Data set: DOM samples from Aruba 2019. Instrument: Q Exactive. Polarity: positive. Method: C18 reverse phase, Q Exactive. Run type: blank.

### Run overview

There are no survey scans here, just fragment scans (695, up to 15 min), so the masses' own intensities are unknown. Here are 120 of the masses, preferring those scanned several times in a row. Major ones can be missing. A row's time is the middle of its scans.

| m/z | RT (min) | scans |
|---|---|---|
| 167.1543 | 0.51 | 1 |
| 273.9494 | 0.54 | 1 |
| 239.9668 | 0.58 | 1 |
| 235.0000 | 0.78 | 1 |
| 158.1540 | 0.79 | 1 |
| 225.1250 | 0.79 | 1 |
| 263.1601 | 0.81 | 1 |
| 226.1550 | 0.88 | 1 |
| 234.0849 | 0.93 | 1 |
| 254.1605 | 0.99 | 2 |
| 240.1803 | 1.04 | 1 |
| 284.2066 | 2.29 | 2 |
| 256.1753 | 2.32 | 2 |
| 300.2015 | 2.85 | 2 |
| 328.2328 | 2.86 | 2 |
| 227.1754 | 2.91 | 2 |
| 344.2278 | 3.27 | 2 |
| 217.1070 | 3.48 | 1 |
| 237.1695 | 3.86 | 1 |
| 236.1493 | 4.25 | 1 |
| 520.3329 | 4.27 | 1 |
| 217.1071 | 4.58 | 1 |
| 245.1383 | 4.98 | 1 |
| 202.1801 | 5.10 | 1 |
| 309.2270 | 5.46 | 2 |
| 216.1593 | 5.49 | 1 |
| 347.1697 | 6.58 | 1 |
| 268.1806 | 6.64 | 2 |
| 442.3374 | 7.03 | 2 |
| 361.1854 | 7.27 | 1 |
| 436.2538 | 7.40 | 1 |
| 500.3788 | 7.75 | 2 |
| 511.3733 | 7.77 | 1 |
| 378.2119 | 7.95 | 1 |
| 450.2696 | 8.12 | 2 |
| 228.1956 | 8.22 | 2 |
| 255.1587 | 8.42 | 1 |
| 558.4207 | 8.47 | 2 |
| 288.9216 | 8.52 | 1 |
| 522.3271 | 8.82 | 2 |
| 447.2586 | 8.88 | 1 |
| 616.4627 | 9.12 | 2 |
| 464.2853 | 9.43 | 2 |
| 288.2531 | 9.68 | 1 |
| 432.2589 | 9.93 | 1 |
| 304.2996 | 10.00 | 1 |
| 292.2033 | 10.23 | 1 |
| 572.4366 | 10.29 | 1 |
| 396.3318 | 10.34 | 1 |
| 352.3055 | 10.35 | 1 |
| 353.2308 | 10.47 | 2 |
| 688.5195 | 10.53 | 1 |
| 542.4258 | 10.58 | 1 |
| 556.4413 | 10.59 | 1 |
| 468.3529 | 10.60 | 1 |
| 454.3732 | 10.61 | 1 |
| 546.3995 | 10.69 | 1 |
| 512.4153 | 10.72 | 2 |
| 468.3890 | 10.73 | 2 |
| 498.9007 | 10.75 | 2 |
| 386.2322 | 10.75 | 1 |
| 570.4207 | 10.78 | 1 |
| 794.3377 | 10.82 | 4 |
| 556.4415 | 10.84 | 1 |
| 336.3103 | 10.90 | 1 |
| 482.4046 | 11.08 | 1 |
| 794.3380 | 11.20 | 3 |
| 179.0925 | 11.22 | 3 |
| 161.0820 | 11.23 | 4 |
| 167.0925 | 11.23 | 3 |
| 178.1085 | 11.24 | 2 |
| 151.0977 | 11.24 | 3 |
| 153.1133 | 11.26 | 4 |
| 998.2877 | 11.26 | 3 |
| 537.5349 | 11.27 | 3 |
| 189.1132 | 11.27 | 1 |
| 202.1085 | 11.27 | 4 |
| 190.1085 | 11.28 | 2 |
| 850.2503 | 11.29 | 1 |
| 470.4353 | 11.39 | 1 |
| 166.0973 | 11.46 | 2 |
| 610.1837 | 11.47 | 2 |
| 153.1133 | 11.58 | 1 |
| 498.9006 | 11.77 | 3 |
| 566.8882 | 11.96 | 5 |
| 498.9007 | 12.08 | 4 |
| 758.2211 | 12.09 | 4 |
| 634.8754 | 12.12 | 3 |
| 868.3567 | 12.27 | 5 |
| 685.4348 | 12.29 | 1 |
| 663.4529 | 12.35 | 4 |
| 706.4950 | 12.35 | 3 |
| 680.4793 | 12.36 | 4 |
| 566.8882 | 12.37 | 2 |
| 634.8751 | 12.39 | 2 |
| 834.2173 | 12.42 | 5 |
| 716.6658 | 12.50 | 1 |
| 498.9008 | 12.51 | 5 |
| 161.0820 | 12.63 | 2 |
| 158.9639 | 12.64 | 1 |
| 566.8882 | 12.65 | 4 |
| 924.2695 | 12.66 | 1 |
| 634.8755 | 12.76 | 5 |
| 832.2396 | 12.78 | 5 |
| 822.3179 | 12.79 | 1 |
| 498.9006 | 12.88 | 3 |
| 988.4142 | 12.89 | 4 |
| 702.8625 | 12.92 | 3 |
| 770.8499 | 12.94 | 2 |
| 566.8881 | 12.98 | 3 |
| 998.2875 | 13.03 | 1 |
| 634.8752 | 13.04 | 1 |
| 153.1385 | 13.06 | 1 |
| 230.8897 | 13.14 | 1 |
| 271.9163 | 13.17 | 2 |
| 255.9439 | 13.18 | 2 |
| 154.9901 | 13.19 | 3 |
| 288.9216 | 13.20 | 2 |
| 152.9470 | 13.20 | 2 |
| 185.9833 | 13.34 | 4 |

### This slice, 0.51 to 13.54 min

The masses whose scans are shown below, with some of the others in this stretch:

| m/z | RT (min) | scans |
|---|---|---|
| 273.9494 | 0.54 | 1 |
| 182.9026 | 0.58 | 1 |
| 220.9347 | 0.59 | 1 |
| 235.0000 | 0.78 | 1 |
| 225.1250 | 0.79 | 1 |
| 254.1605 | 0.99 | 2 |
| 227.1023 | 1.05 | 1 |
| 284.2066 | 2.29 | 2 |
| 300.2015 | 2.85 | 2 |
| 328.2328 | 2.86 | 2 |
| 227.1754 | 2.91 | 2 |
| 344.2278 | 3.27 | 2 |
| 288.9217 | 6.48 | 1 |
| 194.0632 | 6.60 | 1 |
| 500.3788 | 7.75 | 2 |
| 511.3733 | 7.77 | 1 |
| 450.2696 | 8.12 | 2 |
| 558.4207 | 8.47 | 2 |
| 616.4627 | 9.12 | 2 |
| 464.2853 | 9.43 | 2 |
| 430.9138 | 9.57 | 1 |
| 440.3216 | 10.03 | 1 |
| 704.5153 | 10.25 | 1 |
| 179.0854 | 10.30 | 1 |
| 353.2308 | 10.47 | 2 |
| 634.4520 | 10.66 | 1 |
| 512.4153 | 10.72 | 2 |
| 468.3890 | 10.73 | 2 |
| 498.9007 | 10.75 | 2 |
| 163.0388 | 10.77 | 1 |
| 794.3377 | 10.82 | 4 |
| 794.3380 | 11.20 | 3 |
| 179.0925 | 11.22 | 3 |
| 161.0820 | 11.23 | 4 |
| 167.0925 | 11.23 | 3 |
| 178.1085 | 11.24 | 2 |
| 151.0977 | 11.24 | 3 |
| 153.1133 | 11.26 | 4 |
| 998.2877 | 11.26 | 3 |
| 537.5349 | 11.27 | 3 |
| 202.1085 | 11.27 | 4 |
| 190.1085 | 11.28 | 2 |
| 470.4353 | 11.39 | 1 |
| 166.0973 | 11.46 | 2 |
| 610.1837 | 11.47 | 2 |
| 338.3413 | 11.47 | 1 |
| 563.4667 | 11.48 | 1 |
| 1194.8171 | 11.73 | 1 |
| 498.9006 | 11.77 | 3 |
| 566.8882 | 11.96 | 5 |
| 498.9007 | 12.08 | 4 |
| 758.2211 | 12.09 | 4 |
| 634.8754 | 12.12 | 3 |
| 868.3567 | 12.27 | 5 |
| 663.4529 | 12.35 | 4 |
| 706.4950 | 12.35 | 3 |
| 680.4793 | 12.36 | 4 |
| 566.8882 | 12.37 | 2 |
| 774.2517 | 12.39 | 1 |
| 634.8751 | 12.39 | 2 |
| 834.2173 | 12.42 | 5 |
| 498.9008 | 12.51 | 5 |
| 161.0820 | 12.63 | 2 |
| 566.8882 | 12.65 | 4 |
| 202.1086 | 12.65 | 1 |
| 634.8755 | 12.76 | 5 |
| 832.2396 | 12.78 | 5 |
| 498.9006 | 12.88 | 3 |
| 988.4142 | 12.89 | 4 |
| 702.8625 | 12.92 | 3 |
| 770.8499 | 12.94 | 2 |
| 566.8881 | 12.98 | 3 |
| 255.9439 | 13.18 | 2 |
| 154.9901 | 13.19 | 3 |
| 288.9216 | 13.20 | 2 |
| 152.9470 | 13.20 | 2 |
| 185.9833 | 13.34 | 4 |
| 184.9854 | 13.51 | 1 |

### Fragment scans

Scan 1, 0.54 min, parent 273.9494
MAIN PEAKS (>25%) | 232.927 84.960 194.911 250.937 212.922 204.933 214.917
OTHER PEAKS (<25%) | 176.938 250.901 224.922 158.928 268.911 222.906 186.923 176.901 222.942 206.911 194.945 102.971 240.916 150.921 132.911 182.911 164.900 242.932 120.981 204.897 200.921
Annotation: Reads as inorganic or metal-containing ion.

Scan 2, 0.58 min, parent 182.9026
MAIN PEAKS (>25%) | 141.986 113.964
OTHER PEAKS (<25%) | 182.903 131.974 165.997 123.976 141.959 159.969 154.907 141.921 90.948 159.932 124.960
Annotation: Reads as inorganic or metal-containing ion.

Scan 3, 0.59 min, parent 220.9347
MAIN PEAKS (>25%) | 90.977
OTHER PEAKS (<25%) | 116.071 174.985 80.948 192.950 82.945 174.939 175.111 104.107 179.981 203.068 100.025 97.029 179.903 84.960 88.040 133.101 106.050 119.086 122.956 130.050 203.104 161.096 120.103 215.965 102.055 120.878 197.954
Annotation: No annotation.

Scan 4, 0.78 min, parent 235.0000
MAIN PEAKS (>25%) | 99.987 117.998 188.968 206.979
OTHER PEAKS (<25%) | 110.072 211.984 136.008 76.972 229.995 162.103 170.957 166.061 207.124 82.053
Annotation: Reads as inorganic or metal-containing ion.

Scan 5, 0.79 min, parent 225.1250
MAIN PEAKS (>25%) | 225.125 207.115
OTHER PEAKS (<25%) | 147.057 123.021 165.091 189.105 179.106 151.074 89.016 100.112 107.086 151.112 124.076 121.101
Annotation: Tentative composition C9H22O4P+.
Candidates for C9H21O4P [M+H]+, with the chance of each: 3-[bis(3-hydroxypropyl)phosphoryl]propan-1-ol, O=P(CCCO)(CCCO)CCCO (0.42); something else (0.58)
Peaks: m/z 225.125 precursor; m/z 207.115 C9H20O3P+ (H2O lost); m/z 123.021 C3H8O3P+

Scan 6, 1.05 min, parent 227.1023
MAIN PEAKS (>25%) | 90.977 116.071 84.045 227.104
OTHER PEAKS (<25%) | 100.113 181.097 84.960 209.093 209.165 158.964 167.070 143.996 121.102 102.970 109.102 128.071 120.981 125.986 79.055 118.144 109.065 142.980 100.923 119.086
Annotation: Likely formula C10H14N2O4 ([M+H]+, ion C10H15N2O4+). Likely class: Carboxylic acids and derivatives.
Peaks: m/z 227.104 precursor; m/z 209.093 C10H13N2O3+ (H2O lost); m/z 181.097 C9H13N2O2+ (CH2O2 lost); m/z 167.070 C9H11O3+ (CH4N2O lost); m/z 128.071 C6H10NO2+ (C4H5NO2 lost); m/z 121.102 C9H13+; m/z 116.071 C5H10NO2+; m/z 109.102 C8H13+; m/z 84.045 C4H6NO+

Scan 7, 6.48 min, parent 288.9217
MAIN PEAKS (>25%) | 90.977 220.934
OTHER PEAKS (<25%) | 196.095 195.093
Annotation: Reads as inorganic or metal-containing ion.

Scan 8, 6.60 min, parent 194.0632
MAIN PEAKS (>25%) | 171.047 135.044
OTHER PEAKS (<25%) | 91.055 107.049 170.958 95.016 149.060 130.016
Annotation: Fragments with one fitting formula: 107.049 C7H7O+, 91.055 C7H7+.

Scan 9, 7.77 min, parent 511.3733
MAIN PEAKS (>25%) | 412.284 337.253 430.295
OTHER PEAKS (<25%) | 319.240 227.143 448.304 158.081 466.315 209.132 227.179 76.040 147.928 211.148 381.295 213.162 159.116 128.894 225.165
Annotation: Likely formula C28H47NO6 ([M+NH4]+, ion C28H51N2O6+). Likely class: Steroids and steroid derivatives.
Peaks: m/z 430.295 C26H40NO4+; m/z 412.284 C26H38NO3+; m/z 227.179 C17H23+; m/z 227.143 C16H19O+; m/z 209.132 C16H17+; m/z 158.081 C7H12NO3+; m/z 76.040 C2H6NO2+

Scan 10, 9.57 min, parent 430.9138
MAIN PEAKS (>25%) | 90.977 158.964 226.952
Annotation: Reads as salt cluster ion.

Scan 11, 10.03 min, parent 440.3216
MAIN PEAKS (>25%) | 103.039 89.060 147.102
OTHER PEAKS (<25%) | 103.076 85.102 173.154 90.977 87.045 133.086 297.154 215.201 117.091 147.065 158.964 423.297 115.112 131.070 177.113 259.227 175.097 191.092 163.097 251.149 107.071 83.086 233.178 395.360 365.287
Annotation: [M+NH4]+ of C21H42O8; a weak lead is CCCCCCCCCOCCOCCOCCOCCOCCOCC(=O)O or something close to it. Likely class: Carboxylic acids and derivatives.
Candidates for C21H42O8 [M+NH4]+, with the chance of each: CCCCCCCCCOCCOCCOCCOCCOCCOCC(=O)O (0.43); something else (0.57)
Peaks: m/z 423.297 C21H43O8+ (NH3 lost); m/z 259.227 C15H31O3+; m/z 215.201 C13H27O2+; m/z 191.092 C8H15O5+; m/z 177.113 C8H17O4+; m/z 175.097 C8H15O4+; m/z 173.154 C10H21O2+; m/z 163.097 C7H15O4+; m/z 147.102 C7H15O3+; m/z 147.065 C6H11O4+; m/z 133.086 C6H13O3+; m/z 131.070 C6H11O3+; m/z 117.091 C6H13O2+; m/z 115.112 C7H15O+; m/z 103.076 C5H11O2+; m/z 103.039 C4H7O3+; m/z 89.060 C4H9O2+; m/z 87.045 C4H7O2+; m/z 85.102 C6H13+

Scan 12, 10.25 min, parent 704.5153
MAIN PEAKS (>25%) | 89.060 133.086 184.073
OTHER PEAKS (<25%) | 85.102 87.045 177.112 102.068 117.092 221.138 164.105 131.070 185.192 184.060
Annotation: Fragments with one fitting formula: 133.086 C6H13O3+, 131.070 C6H11O3+, 117.092 C6H13O2+, 89.060 C4H9O2+, 87.045 C4H7O2+, 85.102 C6H13+.

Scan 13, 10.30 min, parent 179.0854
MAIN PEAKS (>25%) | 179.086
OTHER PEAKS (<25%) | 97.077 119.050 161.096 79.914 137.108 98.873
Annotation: Ion formula C14H11+; adduct and structure open. May be an in-source fragment.

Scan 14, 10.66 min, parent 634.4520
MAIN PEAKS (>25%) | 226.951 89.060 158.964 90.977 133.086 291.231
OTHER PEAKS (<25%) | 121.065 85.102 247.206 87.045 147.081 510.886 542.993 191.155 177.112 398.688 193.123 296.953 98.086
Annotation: Ion formula C33H64NO10+; adduct and structure open. Some main peaks are unassigned, so the spectrum may be mixed.

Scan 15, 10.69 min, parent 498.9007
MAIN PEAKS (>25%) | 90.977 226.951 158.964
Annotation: Reads as salt cluster ion.

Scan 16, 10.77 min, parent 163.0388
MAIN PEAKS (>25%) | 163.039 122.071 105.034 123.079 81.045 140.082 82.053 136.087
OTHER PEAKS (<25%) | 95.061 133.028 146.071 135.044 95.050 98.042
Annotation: Ion formula C9H7O3+; adduct and structure open.

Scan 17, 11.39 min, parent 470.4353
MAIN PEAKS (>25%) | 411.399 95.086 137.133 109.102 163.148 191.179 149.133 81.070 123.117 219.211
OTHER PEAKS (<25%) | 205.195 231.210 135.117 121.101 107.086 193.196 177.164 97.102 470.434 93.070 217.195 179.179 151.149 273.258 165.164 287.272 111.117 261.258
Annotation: Ion formula C32H56NO+; adduct and structure open. Likely class: Prenol lipids.
Peaks: m/z 470.434 precursor; m/z 411.399 C30H51+ (C2H5NO lost); m/z 273.258 C20H33+; m/z 261.258 C19H33+; m/z 231.210 C17H27+; m/z 219.211 C16H27+; m/z 217.195 C16H25+; m/z 205.195 C15H25+; m/z 193.196 C14H25+; m/z 191.179 C14H23+; m/z 179.179 C13H23+; m/z 177.164 C13H21+; m/z 165.164 C12H21+; m/z 163.148 C12H19+; m/z 151.149 C11H19+; m/z 149.133 C11H17+; m/z 137.133 C10H17+; m/z 135.117 C10H15+; m/z 123.117 C9H15+; m/z 121.101 C9H13+; m/z 111.117 C8H15+; m/z 109.102 C8H13+; m/z 107.086 C8H11+; m/z 97.102 C7H13+; m/z 95.086 C7H11+; m/z 93.070 C7H9+; m/z 81.070 C6H9+

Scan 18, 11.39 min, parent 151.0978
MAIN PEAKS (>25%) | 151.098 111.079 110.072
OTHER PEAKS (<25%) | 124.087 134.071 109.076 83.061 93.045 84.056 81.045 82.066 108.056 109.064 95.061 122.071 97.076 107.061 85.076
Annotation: Ion formula C7H11N4+; adduct and structure open.
Peaks: m/z 151.098 precursor; m/z 134.071 C7H8N3+ (NH3 lost); m/z 124.087 C6H10N3+ (HCN lost); m/z 110.072 C5H8N3+ (C2H3N lost); m/z 109.076 C6H9N2+ (CH2N2 lost); m/z 93.045 C5H5N2+ (C2H6N2 lost); m/z 84.056 C3H6N3+ (C4H5N lost); m/z 83.061 C4H7N2+ (C3H4N2 lost); m/z 82.066 C5H8N+ (C2H3N3 lost); m/z 81.045 C4H5N2+ (C3H6N2 lost)

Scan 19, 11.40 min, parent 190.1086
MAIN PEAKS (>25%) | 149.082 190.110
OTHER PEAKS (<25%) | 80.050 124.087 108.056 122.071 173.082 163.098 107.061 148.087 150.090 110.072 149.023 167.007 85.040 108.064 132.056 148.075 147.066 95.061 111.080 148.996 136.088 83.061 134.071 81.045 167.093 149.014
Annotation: Ion formula C9H12N5+; adduct and structure open.
Peaks: m/z 190.110 precursor; m/z 173.082 C9H9N4+ (NH3 lost); m/z 163.098 C8H11N4+ (HCN lost); m/z 150.090 C7H10N4+•; m/z 149.082 C7H9N4+ (C2H3N lost); m/z 148.087 C8H10N3+ (CH2N2 lost); m/z 147.066 C7H7N4+ (C2H5N lost); m/z 132.056 C7H6N3+ (C2H6N2 lost); m/z 124.087 C6H10N3+ (C3H2N2 lost); m/z 122.071 C6H8N3+ (C3H4N2 lost); m/z 110.072 C5H8N3+ (C4H4N2 lost); m/z 108.056 C5H6N3+ (C4H6N2 lost); m/z 107.061 C6H7N2+ (C3H5N3 lost); m/z 95.061 C5H7N2+ (C4H5N3 lost); m/z 80.050 C5H6N+

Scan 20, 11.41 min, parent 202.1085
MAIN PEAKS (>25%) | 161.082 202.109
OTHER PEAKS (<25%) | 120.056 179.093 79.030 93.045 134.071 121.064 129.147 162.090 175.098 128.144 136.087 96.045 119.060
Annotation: Ion formula C10H12N5+; adduct and structure open.
Peaks: m/z 202.109 precursor; m/z 161.082 C8H9N4+ (C2H3N lost); m/z 134.071 C7H8N3+ (C3H4N2 lost); m/z 120.056 C6H6N3+ (C4H6N2 lost); m/z 93.045 C5H5N2+; m/z 79.030 C4H3N2+

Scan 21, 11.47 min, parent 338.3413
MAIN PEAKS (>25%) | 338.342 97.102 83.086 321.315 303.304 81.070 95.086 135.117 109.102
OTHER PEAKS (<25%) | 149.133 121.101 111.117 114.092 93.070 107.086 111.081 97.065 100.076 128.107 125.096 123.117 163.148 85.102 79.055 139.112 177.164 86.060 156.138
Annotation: Ion formula C22H44NO+; adduct and structure open. Likely class: Fatty Acyls.
Peaks: m/z 338.342 precursor; m/z 321.315 C22H41O+ (NH3 lost); m/z 303.304 C22H39+ (H2O + NH3 lost); m/z 177.164 C13H21+; m/z 163.148 C12H19+; m/z 156.138 C9H18NO+; m/z 149.133 C11H17+; m/z 139.112 C9H15O+; m/z 135.117 C10H15+; m/z 128.107 C7H14NO+; m/z 125.096 C8H13O+; m/z 123.117 C9H15+; m/z 121.101 C9H13+; m/z 114.092 C6H12NO+; m/z 111.117 C8H15+; m/z 111.081 C7H11O+; m/z 109.102 C8H13+; m/z 107.086 C8H11+; m/z 100.076 C5H10NO+; m/z 97.102 C7H13+; m/z 97.065 C6H9O+; m/z 95.086 C7H11+; m/z 93.070 C7H9+; m/z 86.060 C4H8NO+; m/z 85.102 C6H13+; m/z 83.086 C6H11+; m/z 81.070 C6H9+; m/z 79.055 C6H7+

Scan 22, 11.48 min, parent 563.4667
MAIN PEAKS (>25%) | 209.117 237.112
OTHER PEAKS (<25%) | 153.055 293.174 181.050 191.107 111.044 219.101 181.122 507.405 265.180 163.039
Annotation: Likely formula C35H62O5 ([M+H]+, ion C35H63O5+).
Peaks: m/z 293.174 C17H25O4+; m/z 237.112 C13H17O4+; m/z 219.101 C13H15O3+; m/z 209.117 C12H17O3+; m/z 191.107 C12H15O2+; m/z 181.050 C9H9O4+; m/z 153.055 C8H9O3+; m/z 111.044 C6H7O2+

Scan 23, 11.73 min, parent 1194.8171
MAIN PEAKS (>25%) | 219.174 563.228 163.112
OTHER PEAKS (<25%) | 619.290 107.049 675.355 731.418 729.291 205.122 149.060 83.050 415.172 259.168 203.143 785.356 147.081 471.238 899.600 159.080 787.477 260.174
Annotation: Likely Antioxidant 1010, CC(C)(C)c1cc(CCC(=O)OCC(COC(=O)CCc2cc(C(C)(C)C)c(O)c(C(C)(C)C)c2)(COC(=O)CCc2cc(C(C)(C)C)c(O)c(C(C)(C)C)c2)COC(=O)CCc2cc(C(C)(C)C)c(O)c(C(C)(C)C)c2)cc(C(C)(C)C)c1O (C73H108O12, [M+NH4]+).
Candidates for C73H108O12 [M+NH4]+, with the chance of each: Antioxidant 1010, CC(C)(C)c1cc(CCC(=O)OCC(COC(=O)CCc2cc(C(C)(C)C)c(O)c(C(C)(C)C)c2)(COC(=O)CCc2cc(C(C)(C)C)c(O)c(C(C)(C)C)c2)COC(=O)CCc2cc(C(C)(C)C)c(O)c(C(C)(C)C)c2)cc(C(C)(C)C)c1O (0.85); something else (0.15)
Peaks: m/z 785.356 C45H53O12+; m/z 731.418 C44H59O9+; m/z 729.291 C41H45O12+; m/z 675.355 C40H51O9+; m/z 219.174 C15H23O+ (piece *Cc1cc(C(C)(C)C)c(O)c(C(C)(C)C)c1); m/z 205.122 C13H17O2+; m/z 203.143 C14H19O+; m/z 163.112 C11H15O+; m/z 149.060 C9H9O2+; m/z 107.049 C7H7O+ hydroxybenzyl; m/z 83.050 C5H7O+

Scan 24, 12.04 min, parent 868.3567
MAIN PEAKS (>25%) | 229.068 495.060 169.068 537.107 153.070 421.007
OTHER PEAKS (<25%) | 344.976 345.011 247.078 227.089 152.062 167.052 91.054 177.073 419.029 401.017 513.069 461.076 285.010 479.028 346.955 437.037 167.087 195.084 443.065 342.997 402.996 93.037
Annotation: Fragments with one fitting formula: 167.087 C13H11+, 91.054 C7H7+.

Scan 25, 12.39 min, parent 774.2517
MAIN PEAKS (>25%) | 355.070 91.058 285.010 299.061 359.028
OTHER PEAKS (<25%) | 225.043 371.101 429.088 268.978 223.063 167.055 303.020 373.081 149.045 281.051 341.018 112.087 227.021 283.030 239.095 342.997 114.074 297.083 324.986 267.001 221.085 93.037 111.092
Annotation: Reads as siloxane background ion.

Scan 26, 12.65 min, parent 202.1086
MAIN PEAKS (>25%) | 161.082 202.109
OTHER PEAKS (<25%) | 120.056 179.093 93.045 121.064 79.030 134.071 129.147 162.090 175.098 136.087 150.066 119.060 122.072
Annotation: Ion formula C10H12N5+; adduct and structure open.
Peaks: m/z 202.109 precursor; m/z 161.082 C8H9N4+ (C2H3N lost); m/z 134.071 C7H8N3+ (C3H4N2 lost); m/z 120.056 C6H6N3+ (C4H6N2 lost); m/z 93.045 C5H5N2+; m/z 79.030 C4H3N2+

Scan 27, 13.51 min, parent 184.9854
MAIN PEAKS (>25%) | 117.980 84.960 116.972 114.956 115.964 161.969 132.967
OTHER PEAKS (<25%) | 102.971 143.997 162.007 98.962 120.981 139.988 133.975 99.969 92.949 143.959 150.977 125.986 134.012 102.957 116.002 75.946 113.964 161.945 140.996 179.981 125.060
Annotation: Reads as inorganic or metal-containing ion.

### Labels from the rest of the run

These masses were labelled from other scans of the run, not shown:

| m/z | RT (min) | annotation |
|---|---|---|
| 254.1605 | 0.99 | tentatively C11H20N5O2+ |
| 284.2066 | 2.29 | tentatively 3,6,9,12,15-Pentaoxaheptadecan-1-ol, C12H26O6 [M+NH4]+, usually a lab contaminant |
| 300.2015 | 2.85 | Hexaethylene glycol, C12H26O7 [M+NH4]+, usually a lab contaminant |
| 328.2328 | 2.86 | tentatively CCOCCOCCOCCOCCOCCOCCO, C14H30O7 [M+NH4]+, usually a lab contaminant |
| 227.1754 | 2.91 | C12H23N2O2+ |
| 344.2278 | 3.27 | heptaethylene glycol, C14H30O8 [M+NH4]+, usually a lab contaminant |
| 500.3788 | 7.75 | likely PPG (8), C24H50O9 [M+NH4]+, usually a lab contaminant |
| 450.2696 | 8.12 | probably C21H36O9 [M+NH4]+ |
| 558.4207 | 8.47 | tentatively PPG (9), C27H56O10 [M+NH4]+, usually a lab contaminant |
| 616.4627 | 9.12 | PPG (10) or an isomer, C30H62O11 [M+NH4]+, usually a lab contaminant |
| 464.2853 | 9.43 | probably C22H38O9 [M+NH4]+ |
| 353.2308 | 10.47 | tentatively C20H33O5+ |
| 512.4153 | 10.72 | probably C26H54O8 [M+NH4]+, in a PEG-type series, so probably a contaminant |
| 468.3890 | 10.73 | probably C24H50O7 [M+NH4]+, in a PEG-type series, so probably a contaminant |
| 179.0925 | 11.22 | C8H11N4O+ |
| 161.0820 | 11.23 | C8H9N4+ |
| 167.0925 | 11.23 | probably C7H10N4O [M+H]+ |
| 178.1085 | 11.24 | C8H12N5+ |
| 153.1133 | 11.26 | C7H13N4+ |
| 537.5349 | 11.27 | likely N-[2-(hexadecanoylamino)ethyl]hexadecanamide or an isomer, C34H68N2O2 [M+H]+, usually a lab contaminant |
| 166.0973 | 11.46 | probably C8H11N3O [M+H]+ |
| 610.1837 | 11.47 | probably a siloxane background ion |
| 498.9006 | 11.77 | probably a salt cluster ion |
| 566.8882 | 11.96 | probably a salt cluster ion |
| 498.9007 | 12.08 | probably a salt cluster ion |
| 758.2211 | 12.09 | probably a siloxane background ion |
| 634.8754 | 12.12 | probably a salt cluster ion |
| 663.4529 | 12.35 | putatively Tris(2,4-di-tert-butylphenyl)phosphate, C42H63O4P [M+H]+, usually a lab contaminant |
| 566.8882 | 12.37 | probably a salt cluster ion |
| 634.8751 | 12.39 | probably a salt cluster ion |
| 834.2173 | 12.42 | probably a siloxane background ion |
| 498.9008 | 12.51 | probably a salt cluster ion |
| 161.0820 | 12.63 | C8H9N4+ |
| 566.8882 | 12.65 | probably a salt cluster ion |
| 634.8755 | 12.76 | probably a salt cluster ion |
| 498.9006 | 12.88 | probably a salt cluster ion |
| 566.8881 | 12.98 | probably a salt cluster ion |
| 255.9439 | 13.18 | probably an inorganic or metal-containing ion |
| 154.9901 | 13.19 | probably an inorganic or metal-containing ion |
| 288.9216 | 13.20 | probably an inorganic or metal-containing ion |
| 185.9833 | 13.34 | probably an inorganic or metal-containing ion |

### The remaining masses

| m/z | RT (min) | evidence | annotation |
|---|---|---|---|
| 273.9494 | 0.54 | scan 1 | probably an inorganic or metal-containing ion |
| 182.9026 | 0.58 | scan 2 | probably an inorganic or metal-containing ion |
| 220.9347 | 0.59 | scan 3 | not assigned |
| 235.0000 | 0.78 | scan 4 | probably an inorganic or metal-containing ion |
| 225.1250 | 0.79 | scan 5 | tentatively C9H22O4P+ |
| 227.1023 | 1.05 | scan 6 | probably C10H14N2O4 [M+H]+ |
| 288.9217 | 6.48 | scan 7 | probably an inorganic or metal-containing ion |
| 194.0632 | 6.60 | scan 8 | not assigned |
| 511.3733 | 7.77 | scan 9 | probably C28H47NO6 [M+NH4]+ |
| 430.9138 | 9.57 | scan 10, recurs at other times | probably a salt cluster ion (perhaps background, or a peak's tail) |
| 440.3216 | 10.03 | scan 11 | tentatively CCCCCCCCCOCCOCCOCCOCCOCCOCC(=O)O or an isomer, C21H42O8 [M+NH4]+, usually a lab contaminant |
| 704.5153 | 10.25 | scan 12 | not assigned |
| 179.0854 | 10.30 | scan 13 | probably C14H11+ |
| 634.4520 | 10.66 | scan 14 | probably C33H64NO10+ (the spectrum may be mixed) |
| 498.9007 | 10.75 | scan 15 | probably a salt cluster ion |
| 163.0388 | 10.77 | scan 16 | probably C9H7O3+ |
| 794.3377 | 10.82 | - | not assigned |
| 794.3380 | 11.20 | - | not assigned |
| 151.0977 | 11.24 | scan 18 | C7H11N4+ |
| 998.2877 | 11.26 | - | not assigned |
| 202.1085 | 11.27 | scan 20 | C10H12N5+ |
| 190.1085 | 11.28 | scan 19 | C9H12N5+ |
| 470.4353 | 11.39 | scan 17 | C32H56NO+ |
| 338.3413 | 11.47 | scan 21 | C22H44NO+ |
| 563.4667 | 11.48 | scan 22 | probably C35H62O5 [M+H]+ |
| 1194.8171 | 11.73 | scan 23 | likely Antioxidant 1010, C73H108O12 [M+NH4]+, usually a lab contaminant |
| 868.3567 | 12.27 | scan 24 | not assigned |
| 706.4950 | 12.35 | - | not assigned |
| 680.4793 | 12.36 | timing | probably [M+NH4]+ of the molecule that gives 663.4529 (putatively Tris(2,4-di-tert-butylphenyl)phosphate), usually a lab contaminant |
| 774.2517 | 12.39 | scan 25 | probably a siloxane background ion |
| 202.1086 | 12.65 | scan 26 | C10H12N5+ |
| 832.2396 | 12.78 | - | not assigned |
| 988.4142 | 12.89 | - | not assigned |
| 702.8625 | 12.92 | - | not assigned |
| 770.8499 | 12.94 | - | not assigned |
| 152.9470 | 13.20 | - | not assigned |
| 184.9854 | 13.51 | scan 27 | probably an inorganic or metal-containing ion |

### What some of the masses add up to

- At 12.35 min, 2 masses probably come from one molecule, putatively Tris(2,4-di-tert-butylphenyl)phosphate (C42H63O4P), usually a lab contaminant: 663.4529 [M+H]+ and 680.4793 [M+NH4]+.